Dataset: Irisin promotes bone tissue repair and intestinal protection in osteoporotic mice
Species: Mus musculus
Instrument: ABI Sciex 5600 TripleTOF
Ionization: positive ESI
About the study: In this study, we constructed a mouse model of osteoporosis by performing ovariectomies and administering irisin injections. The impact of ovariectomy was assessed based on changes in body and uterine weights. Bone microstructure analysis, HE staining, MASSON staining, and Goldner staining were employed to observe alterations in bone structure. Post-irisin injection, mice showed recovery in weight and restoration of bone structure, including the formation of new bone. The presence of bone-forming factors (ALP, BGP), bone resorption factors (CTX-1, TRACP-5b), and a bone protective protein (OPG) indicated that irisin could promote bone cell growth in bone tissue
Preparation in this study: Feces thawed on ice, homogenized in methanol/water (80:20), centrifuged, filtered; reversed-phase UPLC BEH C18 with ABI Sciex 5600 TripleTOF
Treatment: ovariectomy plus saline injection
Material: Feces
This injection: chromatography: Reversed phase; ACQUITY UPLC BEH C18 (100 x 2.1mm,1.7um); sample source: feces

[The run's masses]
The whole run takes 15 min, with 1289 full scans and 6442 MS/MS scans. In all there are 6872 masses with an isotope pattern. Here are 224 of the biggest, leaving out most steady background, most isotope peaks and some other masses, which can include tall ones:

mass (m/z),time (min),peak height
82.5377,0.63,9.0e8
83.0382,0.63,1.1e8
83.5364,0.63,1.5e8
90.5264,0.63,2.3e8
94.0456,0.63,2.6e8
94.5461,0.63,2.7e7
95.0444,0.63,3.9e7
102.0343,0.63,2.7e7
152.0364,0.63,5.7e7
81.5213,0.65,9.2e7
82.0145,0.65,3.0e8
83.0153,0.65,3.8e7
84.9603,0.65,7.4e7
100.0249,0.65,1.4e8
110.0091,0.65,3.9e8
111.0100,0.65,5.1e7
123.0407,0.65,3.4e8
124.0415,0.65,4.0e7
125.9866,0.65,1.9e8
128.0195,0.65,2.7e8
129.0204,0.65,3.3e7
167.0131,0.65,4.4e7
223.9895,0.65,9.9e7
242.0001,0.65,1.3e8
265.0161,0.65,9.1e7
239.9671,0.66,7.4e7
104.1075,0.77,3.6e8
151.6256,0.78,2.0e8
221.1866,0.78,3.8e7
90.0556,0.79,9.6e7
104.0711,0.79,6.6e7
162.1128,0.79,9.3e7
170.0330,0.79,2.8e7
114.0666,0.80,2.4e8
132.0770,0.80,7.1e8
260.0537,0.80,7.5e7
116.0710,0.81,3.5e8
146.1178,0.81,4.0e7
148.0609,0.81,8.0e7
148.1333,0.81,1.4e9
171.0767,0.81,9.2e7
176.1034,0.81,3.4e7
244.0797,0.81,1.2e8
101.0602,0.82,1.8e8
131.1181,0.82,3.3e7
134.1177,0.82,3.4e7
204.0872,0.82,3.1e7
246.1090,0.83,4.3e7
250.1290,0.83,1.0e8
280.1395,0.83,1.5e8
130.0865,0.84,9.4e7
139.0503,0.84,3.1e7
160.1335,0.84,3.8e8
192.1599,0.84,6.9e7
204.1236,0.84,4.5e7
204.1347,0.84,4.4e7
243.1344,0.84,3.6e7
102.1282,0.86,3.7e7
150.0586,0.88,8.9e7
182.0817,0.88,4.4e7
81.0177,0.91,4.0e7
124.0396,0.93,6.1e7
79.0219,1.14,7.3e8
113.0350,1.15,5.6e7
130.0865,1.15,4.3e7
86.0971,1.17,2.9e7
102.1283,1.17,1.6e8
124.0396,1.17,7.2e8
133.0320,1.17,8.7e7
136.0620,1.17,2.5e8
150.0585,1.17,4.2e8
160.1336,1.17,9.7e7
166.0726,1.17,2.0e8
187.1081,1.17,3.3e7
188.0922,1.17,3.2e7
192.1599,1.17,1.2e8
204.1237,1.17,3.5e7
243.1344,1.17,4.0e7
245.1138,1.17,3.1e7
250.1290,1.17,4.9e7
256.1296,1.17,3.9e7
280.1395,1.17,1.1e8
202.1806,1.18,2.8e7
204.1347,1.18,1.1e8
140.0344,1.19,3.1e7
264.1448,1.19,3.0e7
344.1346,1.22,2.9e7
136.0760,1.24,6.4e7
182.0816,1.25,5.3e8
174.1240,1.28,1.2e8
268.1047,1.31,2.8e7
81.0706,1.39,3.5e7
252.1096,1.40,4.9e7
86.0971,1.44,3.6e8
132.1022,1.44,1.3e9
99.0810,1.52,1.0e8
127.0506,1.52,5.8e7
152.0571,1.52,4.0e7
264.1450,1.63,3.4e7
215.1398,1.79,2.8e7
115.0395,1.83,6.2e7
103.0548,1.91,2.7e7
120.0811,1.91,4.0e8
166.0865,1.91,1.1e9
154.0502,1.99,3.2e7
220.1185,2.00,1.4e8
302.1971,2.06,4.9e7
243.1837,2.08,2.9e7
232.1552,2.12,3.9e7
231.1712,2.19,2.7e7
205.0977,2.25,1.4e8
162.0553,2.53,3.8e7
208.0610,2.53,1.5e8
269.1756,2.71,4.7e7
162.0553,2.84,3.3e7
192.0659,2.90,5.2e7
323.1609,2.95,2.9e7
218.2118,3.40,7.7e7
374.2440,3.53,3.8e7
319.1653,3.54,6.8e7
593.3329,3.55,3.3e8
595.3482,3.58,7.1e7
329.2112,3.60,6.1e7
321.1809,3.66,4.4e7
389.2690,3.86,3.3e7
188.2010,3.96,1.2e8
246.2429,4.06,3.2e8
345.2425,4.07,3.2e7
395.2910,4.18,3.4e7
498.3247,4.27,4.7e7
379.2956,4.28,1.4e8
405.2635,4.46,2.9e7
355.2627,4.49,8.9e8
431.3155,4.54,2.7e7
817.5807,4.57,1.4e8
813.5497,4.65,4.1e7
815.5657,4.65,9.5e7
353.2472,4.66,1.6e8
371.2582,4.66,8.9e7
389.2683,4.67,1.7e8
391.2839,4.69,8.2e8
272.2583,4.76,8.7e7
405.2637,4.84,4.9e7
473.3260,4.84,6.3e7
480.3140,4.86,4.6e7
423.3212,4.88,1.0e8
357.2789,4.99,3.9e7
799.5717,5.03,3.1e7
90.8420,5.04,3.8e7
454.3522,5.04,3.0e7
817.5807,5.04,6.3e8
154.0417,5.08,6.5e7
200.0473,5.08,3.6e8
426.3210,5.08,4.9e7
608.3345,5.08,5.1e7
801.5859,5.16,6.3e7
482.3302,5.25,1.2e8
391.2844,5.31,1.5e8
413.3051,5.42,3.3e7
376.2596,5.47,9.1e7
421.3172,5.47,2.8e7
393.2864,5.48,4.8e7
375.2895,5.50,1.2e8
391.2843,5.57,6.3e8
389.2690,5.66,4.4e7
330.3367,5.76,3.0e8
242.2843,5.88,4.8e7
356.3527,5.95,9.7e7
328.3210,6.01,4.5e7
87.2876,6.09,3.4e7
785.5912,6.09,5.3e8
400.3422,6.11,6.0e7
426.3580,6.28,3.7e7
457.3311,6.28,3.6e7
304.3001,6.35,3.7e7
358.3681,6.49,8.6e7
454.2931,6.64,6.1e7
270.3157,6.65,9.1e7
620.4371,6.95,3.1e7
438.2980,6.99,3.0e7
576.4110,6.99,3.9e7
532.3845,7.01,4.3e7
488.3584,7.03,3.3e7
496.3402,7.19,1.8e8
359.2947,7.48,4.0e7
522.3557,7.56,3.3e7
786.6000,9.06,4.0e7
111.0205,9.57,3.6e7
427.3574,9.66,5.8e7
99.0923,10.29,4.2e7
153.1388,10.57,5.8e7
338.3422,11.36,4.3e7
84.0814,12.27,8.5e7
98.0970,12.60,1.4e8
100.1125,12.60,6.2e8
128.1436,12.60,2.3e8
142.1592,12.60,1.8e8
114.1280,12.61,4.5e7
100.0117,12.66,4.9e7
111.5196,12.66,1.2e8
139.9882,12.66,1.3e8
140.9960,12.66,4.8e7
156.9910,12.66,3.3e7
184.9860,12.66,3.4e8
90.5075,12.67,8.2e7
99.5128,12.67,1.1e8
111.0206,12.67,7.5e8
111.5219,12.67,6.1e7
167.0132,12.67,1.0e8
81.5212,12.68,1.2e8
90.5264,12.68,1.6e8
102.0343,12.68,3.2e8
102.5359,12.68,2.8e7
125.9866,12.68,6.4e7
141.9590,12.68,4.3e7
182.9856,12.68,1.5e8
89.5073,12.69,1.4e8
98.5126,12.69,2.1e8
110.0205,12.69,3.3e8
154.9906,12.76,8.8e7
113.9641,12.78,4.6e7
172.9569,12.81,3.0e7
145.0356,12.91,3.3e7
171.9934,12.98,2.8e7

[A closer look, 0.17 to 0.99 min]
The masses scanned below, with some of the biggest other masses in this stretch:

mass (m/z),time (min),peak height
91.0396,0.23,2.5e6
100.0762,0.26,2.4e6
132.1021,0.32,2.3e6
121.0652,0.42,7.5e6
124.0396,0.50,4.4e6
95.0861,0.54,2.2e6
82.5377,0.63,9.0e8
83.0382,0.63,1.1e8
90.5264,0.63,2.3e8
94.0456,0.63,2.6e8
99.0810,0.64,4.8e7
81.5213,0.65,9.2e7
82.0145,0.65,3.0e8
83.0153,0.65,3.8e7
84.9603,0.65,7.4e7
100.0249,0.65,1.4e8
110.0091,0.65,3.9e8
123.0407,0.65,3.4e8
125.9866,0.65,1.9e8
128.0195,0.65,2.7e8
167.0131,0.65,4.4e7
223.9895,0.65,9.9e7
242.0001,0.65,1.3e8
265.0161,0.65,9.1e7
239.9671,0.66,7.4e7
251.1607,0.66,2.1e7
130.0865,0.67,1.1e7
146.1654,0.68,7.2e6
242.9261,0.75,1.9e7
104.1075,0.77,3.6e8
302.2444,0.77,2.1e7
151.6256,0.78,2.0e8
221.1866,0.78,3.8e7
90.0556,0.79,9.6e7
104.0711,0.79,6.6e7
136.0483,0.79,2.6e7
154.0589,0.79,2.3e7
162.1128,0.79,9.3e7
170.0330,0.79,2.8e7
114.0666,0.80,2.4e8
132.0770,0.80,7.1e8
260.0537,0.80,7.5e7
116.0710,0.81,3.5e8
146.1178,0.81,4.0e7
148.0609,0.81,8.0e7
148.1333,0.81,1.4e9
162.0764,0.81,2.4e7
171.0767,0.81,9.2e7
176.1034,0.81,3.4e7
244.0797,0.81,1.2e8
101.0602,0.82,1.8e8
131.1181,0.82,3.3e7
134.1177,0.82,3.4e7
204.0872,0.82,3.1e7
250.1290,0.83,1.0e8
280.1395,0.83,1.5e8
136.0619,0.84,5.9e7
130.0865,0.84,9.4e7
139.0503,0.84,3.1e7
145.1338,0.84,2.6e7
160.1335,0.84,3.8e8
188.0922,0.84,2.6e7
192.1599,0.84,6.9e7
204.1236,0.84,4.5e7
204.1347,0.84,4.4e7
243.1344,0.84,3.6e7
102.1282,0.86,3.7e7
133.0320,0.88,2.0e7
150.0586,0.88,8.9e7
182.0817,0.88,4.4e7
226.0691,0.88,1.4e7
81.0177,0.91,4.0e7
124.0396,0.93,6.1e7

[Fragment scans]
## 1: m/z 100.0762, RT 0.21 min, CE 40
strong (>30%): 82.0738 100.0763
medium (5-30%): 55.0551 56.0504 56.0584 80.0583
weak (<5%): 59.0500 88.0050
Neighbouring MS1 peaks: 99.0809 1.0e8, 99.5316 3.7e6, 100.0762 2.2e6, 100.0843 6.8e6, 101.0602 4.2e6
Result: Low-mass fragments fit 56.0504 C3H6N+, 55.0551 C4H7+. No confident formula. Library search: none. The spectrum may be mixed.

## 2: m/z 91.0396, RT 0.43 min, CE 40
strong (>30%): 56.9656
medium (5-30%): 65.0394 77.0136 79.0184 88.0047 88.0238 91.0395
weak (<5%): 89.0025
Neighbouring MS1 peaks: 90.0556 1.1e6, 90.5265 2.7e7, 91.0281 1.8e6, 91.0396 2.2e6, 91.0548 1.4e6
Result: No confident formula. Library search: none. The spectrum may be mixed.

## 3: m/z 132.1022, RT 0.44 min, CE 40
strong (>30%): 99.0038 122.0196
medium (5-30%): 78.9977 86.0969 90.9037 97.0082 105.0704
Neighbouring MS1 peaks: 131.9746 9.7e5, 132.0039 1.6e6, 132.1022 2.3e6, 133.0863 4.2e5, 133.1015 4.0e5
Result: Ion formula C6H14NO2+; adduct and structure open. Much of the strong signal is not assigned to this ion. The spectrum may be mixed.

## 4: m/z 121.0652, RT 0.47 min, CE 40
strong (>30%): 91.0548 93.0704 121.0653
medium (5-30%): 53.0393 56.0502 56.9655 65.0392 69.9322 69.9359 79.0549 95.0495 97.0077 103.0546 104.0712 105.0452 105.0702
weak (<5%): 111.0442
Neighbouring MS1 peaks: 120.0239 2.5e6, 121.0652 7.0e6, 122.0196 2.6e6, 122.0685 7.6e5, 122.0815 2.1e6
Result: Ion formula C8H9O+; adduct and structure open. (p = 0.99).
Peak formulas, by exact mass: 53.0393 = C4H5+ (C4H4O lost) | 65.0392 = C5H5+ (C3H4O lost) | 79.0549 = C6H7+ (C2H2O lost) | 91.0548 = C7H7+ (CH2O lost) | 93.0704 = C7H9+ (CO lost) | 95.0495 = C6H7O+ (C2H2 lost) | 103.0546 = C8H7+ (H2O lost) | 121.0653 = C8H9O+ (precursor)

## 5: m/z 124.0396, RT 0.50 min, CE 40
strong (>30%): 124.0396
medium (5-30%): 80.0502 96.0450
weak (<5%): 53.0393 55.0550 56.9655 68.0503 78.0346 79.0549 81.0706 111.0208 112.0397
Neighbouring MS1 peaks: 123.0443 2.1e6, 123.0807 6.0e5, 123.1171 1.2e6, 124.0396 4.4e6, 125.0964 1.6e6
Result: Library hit: nicotinic acid; C6H5NO2; [M+H]+; O=C(O)c1cccnc1. Could also be Isonicotinic acid (O=C(O)c1ccncc1). Compound class: Organoheterocyclic compounds / Pyridines and derivatives.
Peak formulas, by exact mass: 53.0393 = C4H5+ (C2HNO2 lost) | 68.0503 = C4H6N+ (C2O2 lost) | 78.0346 = C5H4N+ (CH2O2 lost) | 80.0502 = C5H6N+ (CO2 lost) | 96.0450 = C5H6NO+ (CO lost) | 124.0396 = C6H6NO2+ (precursor)

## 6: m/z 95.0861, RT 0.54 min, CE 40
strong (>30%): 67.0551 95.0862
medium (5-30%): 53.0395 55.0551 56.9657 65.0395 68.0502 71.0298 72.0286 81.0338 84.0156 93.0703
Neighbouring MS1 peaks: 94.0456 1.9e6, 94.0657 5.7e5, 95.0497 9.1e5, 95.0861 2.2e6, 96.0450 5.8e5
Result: Tentative composition C7H11+. Possibly formed in the source. (p = 0.90) The spectrum may be mixed.
Peak formulas, by exact mass: 53.0395 = C4H5+ (C3H6 lost) | 55.0551 = C4H7+ (C3H4 lost) | 65.0395 = C5H5+ (C2H6 lost) | 67.0551 = C5H7+ (C2H4 lost) | 95.0862 = C7H11+ (precursor)

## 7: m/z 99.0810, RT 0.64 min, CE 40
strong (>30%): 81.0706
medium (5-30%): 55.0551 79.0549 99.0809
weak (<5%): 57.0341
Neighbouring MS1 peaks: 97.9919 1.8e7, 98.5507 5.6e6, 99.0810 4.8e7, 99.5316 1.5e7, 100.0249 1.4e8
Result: Ion C6H11O+, likely [M+H]+ of C6H10O; structure open. (p = 0.79).
Ranked candidates for C6H10O [M+H]+: Cyclohexanone, O=C1CCCCC1, p=0.18 | 3-methylcyclopentanone, CC1CCC(=O)C1, p=0.08 | 4-hexen-3-one, CC=CC(=O)CC, p=0.07 | something else, p=0.67
Peak formulas, by exact mass: 55.0551 = C4H7+ (C2H4O lost) | 57.0341 = C3H5O+ (C3H6 lost) | 81.0706 = C6H9+ (H2O lost) | 99.0809 = C6H11O+ (precursor)

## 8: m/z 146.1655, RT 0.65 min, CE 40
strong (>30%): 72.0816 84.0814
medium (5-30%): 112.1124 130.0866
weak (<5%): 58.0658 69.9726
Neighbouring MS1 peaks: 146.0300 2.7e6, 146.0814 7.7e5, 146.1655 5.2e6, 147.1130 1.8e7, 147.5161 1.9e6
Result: Best structure, with high confidence: spermidine, NCCCCNCCCN (C7H19N3, [M+H]+). Much of the strong signal is not assigned to this ion.

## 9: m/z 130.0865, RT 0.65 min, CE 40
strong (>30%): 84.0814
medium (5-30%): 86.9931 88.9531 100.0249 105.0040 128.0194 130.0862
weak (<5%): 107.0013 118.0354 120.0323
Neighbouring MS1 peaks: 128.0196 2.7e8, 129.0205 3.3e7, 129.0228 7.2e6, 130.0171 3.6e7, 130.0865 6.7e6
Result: Ion formula C6H12NO2+; adduct and structure open. (p = 1.00). Likely class: Carboxylic acids and derivatives.
Ranked candidates for C6H11NO2 [M+H]+: cycloleucine, NC1(C(=O)O)CCCC1, p=0.28 | something else, p=0.72
Peak formulas, by exact mass: 84.0814 = C5H10N+ (CH2O2 lost) | 130.0862 = C6H12NO2+ (precursor)

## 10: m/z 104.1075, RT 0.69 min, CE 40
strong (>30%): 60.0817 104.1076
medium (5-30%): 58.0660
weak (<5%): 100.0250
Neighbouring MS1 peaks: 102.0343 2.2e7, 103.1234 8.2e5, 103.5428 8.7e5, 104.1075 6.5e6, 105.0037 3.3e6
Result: Best structure, with high confidence: Choline, C[N+](C)(C)CCO (C5H14NO, [M]+). (p = 0.93). Likely class: Organonitrogen compounds.
Ranked candidates for C5H14NO [M]+: Choline, C[N+](C)(C)CCO, p=0.93 | something else, p=0.07
Peak formulas, by exact mass: 58.0660 = C3H8N+ dimethyliminium | 60.0817 = C3H10N+ protonated trimethylamine | 104.1076 = C5H14NO+ (precursor)

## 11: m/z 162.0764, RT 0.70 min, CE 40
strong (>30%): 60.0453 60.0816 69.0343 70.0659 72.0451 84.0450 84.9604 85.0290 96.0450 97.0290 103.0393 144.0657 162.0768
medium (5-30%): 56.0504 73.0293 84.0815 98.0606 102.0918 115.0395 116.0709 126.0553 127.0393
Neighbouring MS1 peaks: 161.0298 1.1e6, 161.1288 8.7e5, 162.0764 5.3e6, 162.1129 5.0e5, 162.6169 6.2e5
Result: Ion formula C6H12NO4+; adduct and structure open. (p = 1.00). Likely class: Organooxygen compounds.
Peak formulas, by exact mass: 56.0504 = C3H6N+ | 60.0453 = C2H6NO+ | 60.0816 = C3H10N+ | 69.0343 = C4H5O+ (C2H7NO3 lost) | 70.0659 = C4H8N+ (C2H4O4 lost) | 72.0451 = C3H6NO+ (C3H6O3 lost) | 73.0293 = C3H5O2+ (C3H7NO2 lost) | 84.0450 = C4H6NO+ (C2H6O3 lost) | 84.0815 = C5H10N+ (CH2O4 lost) | 85.0290 = C4H5O2+ (C2H7NO2 lost) | 96.0450 = C5H6NO+ | 97.0290 = C5H5O2+ | 98.0606 = C5H8NO+ (CH2O2 + H2O lost) | 103.0393 = C4H7O3+ (C2H5NO lost) | 115.0395 = C5H7O3+ (CH5NO lost) | 116.0709 = C5H10NO2+ (CH2O2 lost) | 126.0553 = C6H8NO2+ (2 H2O lost) | 127.0393 = C6H7O3+ (H2O + NH3 lost) | 144.0657 = C6H10NO3+ (H2O lost) | 162.0768 = C6H12NO4+ (precursor)

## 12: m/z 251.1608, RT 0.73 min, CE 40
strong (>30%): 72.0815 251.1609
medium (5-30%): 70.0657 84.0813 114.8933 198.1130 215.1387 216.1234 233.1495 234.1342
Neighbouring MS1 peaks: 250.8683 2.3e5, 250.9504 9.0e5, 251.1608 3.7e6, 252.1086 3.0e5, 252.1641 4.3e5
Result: Ion C10H23N2O5+, likely [M+H]+ of C10H22N2O5; structure open. (p = 0.98). Likely class: Organooxygen compounds.
Ranked candidates for C10H22N2O5 [M+H]+: NCCCCNCC(=O)C(O)C(O)C(O)CO (in silico), p=0.05 | NCCCCNC1C(O)OC(CO)C(O)C1O (in silico), p=0.04 | NCCCCNCC1(O)OC(CO)C(O)C1O (in silico), p=0.04 | NCCCCNC(C=O)C(O)C(O)C(O)CO (in silico), p=0.03 | something else, p=0.84
Peak formulas, by exact mass: 70.0657 = C4H8N+ | 72.0815 = C4H10N+ | 84.0813 = C5H10N+ | 198.1130 = C10H16NO3+ (2 H2O + NH3 lost) | 216.1234 = C10H18NO4+ (H2O + NH3 lost) | 233.1495 = C10H21N2O4+ (H2O lost) | 234.1342 = C10H20NO5+ (NH3 lost) | 251.1609 = C10H23N2O5+ (precursor)

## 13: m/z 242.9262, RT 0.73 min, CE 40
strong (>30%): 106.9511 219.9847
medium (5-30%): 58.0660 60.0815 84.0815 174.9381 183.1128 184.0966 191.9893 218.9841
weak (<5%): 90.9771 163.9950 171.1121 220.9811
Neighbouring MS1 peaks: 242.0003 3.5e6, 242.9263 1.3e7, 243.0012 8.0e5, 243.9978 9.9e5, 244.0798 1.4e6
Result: No confident formula. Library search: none.

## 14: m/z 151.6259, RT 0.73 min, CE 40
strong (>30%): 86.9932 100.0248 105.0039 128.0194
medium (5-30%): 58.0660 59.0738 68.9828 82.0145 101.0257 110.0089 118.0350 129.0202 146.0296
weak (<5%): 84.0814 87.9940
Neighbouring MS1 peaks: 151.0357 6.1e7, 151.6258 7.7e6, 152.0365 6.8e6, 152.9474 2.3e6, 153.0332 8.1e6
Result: Likely multiply charged ion. Another ion of the same compound would help confirm this. (p = 0.90) The spectrum may be mixed.

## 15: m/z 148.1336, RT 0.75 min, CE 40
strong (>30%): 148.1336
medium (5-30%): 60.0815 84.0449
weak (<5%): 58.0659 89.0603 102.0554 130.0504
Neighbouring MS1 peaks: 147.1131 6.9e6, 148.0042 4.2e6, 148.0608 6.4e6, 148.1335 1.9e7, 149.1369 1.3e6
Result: Ion formula C7H18NO2+; adduct and structure open. (p = 1.00).
Ranked candidates for C7H18NO2 [M]+: 2-(2-hydroxyethoxy)ethyl-trimethylazanium, C[N+](C)(C)CCOCCO, p=0.14 | 2,4-dihydroxybutyl(trimethyl)azanium, C[N+](C)(C)CC(O)CCO, p=0.07 | CC(O)C(O)C[N+](C)(C)C (in silico), p=0.07 | something else, p=0.72
Peak formulas, by exact mass: 58.0659 = C3H8N+ (C4H10O2 lost) | 60.0815 = C3H10N+ (C4H8O2 lost) | 148.1336 = C7H18NO2+ (precursor)

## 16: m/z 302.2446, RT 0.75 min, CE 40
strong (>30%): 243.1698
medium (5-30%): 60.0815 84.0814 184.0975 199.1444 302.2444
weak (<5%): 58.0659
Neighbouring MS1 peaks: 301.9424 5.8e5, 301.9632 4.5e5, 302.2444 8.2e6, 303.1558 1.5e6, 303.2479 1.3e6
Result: Tentative composition C15H32N3O3+.

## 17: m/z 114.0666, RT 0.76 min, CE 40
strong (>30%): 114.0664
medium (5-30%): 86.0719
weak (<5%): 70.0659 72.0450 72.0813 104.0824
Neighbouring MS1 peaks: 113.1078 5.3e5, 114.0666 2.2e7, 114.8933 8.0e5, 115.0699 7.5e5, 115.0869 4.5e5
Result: [M+H]+ of C4H7N3O, probably Creatinine, CN1CC(=O)NC1=N. (p = 0.71).
Ranked candidates: Creatinine, CN1CC(=O)NC1=N as [M+H]+, p=0.71 | Creatine, CN(CC(=O)O)C(=N)N as [M+H-H2O]+, p=0.05 | something else, p=0.24
Peak formulas, by exact mass: 72.0450 = C3H6NO+ (CH2N2 lost) | 86.0719 = C3H8N3+ (CO lost) | 114.0664 = C4H8N3O+ (precursor)

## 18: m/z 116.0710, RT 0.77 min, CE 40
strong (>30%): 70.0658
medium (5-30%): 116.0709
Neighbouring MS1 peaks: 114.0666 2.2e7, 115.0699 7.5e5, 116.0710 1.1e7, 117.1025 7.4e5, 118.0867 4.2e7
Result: Ion formula C5H10NO2+; adduct and structure open. (p = 1.00).
Peak formulas, by exact mass: 70.0658 = C4H8N+ (CH2O2 lost) | 116.0709 = C5H10NO2+ (precursor)

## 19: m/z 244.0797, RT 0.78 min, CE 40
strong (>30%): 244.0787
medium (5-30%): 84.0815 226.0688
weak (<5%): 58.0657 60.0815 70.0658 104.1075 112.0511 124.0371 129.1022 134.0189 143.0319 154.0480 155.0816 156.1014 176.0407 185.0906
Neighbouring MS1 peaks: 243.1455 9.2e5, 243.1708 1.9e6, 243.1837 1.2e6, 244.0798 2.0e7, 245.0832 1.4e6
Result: Ion C8H15NNaO6+, likely [M+Na]+ of C8H15NO6; structure open. (p = 0.95). Likely class: Organooxygen compounds.
Ranked candidates for C8H15NO6 [M+Na]+: CN(C=O)C1C(O)OC(CO)C(O)C1O, p=0.28 | N-Acetyl-D-Mannosamine, CC(=O)NC(C=O)C(O)C(O)C(O)CO, p=0.11 | N-acetylglucosamine, CC(=O)NC1C(O)OC(CO)C(O)C1O, p=0.04 | something else, p=0.57
Peak formulas, by exact mass: 58.0657 = C3H8N+ | 60.0815 = C3H10N+ | 70.0658 = C4H8N+ | 84.0815 = C5H10N+ | 104.1075 = C5H14NO+ | 124.0371 = C4H7NNaO2+ | 143.0319 = C4H8NaO4+ | 154.0480 = C5H9NNaO3+ (C3H6O3 lost) | 226.0688 = C8H13NNaO5+ (H2O lost) | 244.0787 = C8H15NNaO6+ (precursor)

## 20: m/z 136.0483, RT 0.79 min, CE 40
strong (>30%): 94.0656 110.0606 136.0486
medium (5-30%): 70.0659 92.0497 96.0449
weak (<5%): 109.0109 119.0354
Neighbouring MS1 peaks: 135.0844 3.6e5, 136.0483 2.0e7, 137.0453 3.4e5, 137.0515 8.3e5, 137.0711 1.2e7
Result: Elutes with scan 17, and together they fit one molecule, C4H7N3O, as [M+H]+ there and [M+Na]+ here. So this ion is probably C4H7N3NaO+.

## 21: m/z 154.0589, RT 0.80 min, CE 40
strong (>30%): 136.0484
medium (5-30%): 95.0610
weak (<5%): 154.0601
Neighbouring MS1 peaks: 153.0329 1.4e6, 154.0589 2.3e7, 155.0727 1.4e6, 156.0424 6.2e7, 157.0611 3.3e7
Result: [M+Na]+ of C4H9N3O2, probably Creatine, CN(CC(=O)O)C(=N)N. (p = 0.76). Likely class: Carboxylic acids and derivatives.
Ranked candidates for C4H9N3O2 [M+Na]+: Creatine, CN(CC(=O)O)C(=N)N, p=0.76 | 2-carbamimidamidopropanoic acid, CC(NC(=N)N)C(=O)O, p=0.05 | something else, p=0.19
Peak formulas, by exact mass: 136.0484 = C4H7N3NaO+ (H2O lost) | 154.0601 = C4H9N3NaO2+ (precursor)

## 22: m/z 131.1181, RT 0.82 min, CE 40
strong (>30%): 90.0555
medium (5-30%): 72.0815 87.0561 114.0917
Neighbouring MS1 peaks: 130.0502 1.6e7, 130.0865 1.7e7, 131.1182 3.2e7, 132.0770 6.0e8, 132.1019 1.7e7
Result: Ion C6H15N2O+, likely [M+H]+ of C6H14N2O; structure open. Much of the strong signal is not assigned to this ion.

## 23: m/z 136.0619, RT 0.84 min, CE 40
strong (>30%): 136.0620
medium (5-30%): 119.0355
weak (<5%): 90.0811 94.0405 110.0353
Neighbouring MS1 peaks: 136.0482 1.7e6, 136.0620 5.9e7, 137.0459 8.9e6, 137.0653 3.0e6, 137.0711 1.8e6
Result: Ion formula C5H6N5+; adduct and structure open. (p = 1.00).
Peak formulas, by exact mass: 94.0405 = C4H4N3+ (CH2N2 lost) | 119.0355 = C5H3N4+ (NH3 lost) | 136.0620 = C5H6N5+ (precursor)

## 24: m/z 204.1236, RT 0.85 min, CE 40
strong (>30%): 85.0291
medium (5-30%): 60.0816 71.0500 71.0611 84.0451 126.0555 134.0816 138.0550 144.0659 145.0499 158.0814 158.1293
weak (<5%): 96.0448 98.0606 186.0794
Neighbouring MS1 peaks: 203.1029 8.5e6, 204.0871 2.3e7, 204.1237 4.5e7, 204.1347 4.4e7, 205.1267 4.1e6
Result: Tentatively Acetylcarnitine, CC(=O)OC(CC(=O)O)C[N+](C)(C)C or a related isomer (C9H18NO4, [M]+). (p = 0.56) The spectrum may be mixed.
Peak formulas, by exact mass: 60.0816 = C3H10N+ | 71.0500 = C4H7O+ | 84.0451 = C4H6NO+ | 85.0291 = C4H5O2+ | 96.0448 = C5H6NO+ | 98.0606 = C5H8NO+ | 126.0555 = C6H8NO2+ | 134.0816 = C5H12NO3+ (C4H6O lost) | 138.0550 = C7H8NO2+ | 144.0659 = C6H10NO3+ (C3H8O lost) | 145.0499 = C6H9O4+ (C3H9N lost) | 158.0814 = C7H12NO3+ (C2H6O lost)

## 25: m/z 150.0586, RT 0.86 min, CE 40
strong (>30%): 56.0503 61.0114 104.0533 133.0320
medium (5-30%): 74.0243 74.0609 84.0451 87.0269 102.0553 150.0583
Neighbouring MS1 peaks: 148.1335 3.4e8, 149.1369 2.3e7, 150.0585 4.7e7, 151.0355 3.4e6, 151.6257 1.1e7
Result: Neutral formula C5H11NO2S ([M+H]+); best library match Methionine, SMILES CSCCC(N)C(=O)O. Stereochemistry is not determined. (Organic acids and derivatives / Carboxylic acids and derivatives).
Peak formulas, by exact mass: 56.0503 = C3H6N+ (C2H6O2S lost) | 61.0114 = C2H5S+ (C3H7NO2 lost) | 74.0243 = C2H4NO2+ (C3H8S lost) | 74.0609 = C3H8NO+ (C2H4OS lost) | 84.0451 = C4H6NO+ | 87.0269 = C4H7S+ (CH5NO2 lost) | 102.0553 = C4H8NO2+ (CH4S lost) | 104.0533 = C4H10NS+ (CH2O2 lost) | 133.0320 = C5H9O2S+ (NH3 lost) | 150.0583 = C5H12NO2S+ (precursor)

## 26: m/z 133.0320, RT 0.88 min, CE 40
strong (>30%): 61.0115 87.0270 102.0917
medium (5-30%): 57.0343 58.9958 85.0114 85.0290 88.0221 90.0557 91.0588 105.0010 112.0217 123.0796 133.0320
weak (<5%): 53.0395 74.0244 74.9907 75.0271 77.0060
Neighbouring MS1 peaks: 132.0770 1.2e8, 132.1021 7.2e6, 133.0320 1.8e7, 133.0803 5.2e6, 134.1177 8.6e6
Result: Appears at about the same time as scan 25, and together they fit one molecule, C5H11NO2S, as [M+H]+ there and [M+H-NH3]+ here. The ion is then C5H9O2S+.
Ranked candidates for C5H8O2S [M+H]+: 3-methylsulfanyloxolan-2-one, CSC1CCOC1=O, p=0.42 | something else, p=0.58
Peak formulas, by exact mass: 53.0395 = C4H5+ (CH4O2S lost) | 57.0343 = C3H5O+ (C2H4OS lost) | 58.9958 = C2H3S+ (C3H6O2 lost) | 61.0115 = C2H5S+ (C3H4O2 lost) | 74.9907 = C2H3OS+ (C3H6O lost) | 75.0271 = C3H7S+ (C2H2O2 lost) | 77.0060 = C2H5OS+ (C3H4O lost) | 85.0114 = C4H5S+ (CH4O2 lost) | 85.0290 = C4H5O2+ (CH4S lost) | 87.0270 = C4H7S+ (CH2O2 lost) | 105.0010 = C3H5O2S+ (C2H4 lost) | 133.0320 = C5H9O2S+ (precursor)

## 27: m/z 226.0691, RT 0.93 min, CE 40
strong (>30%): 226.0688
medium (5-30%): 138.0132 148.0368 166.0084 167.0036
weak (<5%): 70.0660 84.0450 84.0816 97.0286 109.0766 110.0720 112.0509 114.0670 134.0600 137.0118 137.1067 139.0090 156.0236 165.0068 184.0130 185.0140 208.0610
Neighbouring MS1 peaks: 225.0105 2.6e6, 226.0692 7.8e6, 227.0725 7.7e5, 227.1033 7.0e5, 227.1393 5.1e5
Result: Ion formula C8H13NNaO5+; adduct and structure open. Another ion of the same compound would help confirm this.

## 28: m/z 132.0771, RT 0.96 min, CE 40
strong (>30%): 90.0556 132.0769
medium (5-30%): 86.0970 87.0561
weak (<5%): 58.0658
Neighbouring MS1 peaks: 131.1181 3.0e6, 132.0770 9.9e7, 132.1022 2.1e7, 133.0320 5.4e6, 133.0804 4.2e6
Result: Comes out with scan 21, and together they fit one molecule, C4H9N3O2, as [M+Na]+ there and [M+H]+ here. [M+H]+ of C4H9N3O2, probably Creatine, CN(CC(=O)O)C(=N)N. (p = 0.88). Likely class: Carboxylic acids and derivatives.
Ranked candidates for C4H9N3O2 [M+H]+: Creatine, CN(CC(=O)O)C(=N)N, p=0.88 | something else, p=0.12
Peak formulas, by exact mass: 58.0658 = C3H8N+ (CH2N2O2 lost) | 87.0561 = C3H7N2O+ (CH3NO lost) | 90.0556 = C3H8NO2+ (CH2N2 lost) | 132.0769 = C4H10N3O2+ (precursor)

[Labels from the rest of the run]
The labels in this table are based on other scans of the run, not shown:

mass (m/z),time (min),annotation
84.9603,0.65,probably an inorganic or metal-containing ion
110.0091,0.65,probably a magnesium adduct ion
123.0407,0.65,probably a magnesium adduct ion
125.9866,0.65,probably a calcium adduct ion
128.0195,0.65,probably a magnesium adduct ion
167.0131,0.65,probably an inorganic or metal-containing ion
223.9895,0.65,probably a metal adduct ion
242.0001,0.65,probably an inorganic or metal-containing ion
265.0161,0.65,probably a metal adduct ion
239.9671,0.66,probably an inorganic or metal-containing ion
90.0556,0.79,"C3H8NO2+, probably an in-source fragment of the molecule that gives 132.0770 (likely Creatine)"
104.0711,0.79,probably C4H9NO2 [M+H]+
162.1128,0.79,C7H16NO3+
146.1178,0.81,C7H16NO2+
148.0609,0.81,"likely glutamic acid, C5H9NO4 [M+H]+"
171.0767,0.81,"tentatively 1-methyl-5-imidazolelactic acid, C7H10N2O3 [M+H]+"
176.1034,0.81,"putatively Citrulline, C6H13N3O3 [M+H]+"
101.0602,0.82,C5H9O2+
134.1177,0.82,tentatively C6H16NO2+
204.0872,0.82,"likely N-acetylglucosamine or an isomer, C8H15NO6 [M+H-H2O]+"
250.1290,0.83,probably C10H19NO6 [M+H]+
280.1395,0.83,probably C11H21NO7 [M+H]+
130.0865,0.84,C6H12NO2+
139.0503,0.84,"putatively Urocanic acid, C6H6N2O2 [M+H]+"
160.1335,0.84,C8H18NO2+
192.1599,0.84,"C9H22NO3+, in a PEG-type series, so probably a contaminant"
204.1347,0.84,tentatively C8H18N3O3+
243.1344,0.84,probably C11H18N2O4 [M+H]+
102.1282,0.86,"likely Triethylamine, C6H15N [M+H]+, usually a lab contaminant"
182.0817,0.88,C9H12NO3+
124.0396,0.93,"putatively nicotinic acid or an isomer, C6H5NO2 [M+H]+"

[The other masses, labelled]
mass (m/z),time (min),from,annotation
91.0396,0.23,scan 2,not assigned
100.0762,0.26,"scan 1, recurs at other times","not assigned (perhaps background, or a peak's tail)"
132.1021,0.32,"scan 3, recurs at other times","probably C6H14NO2+ (the spectrum may be mixed) (perhaps background, or a peak's tail)"
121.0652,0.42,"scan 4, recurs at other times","C8H9O+ (perhaps background, or a peak's tail)"
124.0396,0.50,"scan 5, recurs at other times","putatively nicotinic acid or an isomer, C6H5NO2 [M+H]+ (perhaps background, or a peak's tail)"
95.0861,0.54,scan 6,tentatively C7H11+ (the spectrum may be mixed)
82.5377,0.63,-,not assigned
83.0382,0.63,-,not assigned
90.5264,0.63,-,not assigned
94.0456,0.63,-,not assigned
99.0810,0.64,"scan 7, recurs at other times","probably C6H10O [M+H]+ (perhaps background, or a peak's tail)"
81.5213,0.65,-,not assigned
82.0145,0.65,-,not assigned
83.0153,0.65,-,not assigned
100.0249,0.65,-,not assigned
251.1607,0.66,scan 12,probably C10H22N2O5 [M+H]+
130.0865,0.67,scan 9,C6H12NO2+
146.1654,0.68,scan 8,"likely spermidine, C7H19N3 [M+H]+ (the spectrum may be mixed)"
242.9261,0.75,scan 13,not assigned
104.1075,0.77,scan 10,"Choline, C5H14NO [M]+, though it lies in a PEG-type series"
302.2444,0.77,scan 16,tentatively C15H32N3O3+
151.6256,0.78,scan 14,probably a multiply charged ion
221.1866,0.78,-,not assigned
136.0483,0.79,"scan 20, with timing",probably [M+Na]+ of the molecule that gives 114.0666 (likely Creatinine)
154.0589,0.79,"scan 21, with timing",probably [M+Na]+ of the molecule that gives 132.0770 (likely Creatine)
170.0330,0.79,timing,probably [M+K]+ of the molecule that gives 132.0770 (likely Creatine)
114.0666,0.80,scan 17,"likely Creatinine, C4H7N3O [M+H]+"
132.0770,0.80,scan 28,"likely Creatine, C4H9N3O2 [M+H]+"
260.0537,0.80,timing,probably [M+K]+ of the molecule that gives 244.0797 (C8H15NO6)
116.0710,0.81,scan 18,C5H10NO2+
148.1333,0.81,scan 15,"C7H18NO2+, in a PEG-type series, so probably a contaminant"
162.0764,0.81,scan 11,C6H12NO4+
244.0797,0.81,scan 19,probably C8H15NO6 [M+Na]+
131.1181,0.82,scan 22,probably C6H14N2O [M+H]+ (the spectrum may be mixed)
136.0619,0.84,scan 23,C5H6N5+
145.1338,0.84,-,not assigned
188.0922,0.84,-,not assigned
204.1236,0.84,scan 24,"tentatively Acetylcarnitine or an isomer, C9H18NO4 [M]+ (the spectrum may be mixed)"
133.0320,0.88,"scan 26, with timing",probably [M+H-NH3]+ of the molecule that gives 150.0586 (putatively Methionine)
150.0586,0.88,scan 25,"putatively Methionine, C5H11NO2S [M+H]+"
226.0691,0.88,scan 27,probably C8H13NNaO5+
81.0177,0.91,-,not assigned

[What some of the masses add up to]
- At 0.80 min, 4 masses probably come from one molecule, likely Creatine (C4H9N3O2): 132.0770 [M+H]+, 154.0589 [M+Na]+, 170.0330 [M+K]+ and 90.0556 fragment.
- At 0.80 min, 2 masses probably come from one molecule, likely Creatinine (C4H7N3O): 114.0666 [M+H]+ and 136.0483 [M+Na]+.
- At 0.81 min, 2 masses probably come from one molecule, C8H15NO6: 244.0797 [M+Na]+ and 260.0537 [M+K]+.
- At 0.88 min, 2 masses probably come from one molecule, putatively Methionine (C5H11NO2S): 150.0586 [M+H]+ and 133.0320 [M+H-NH3]+.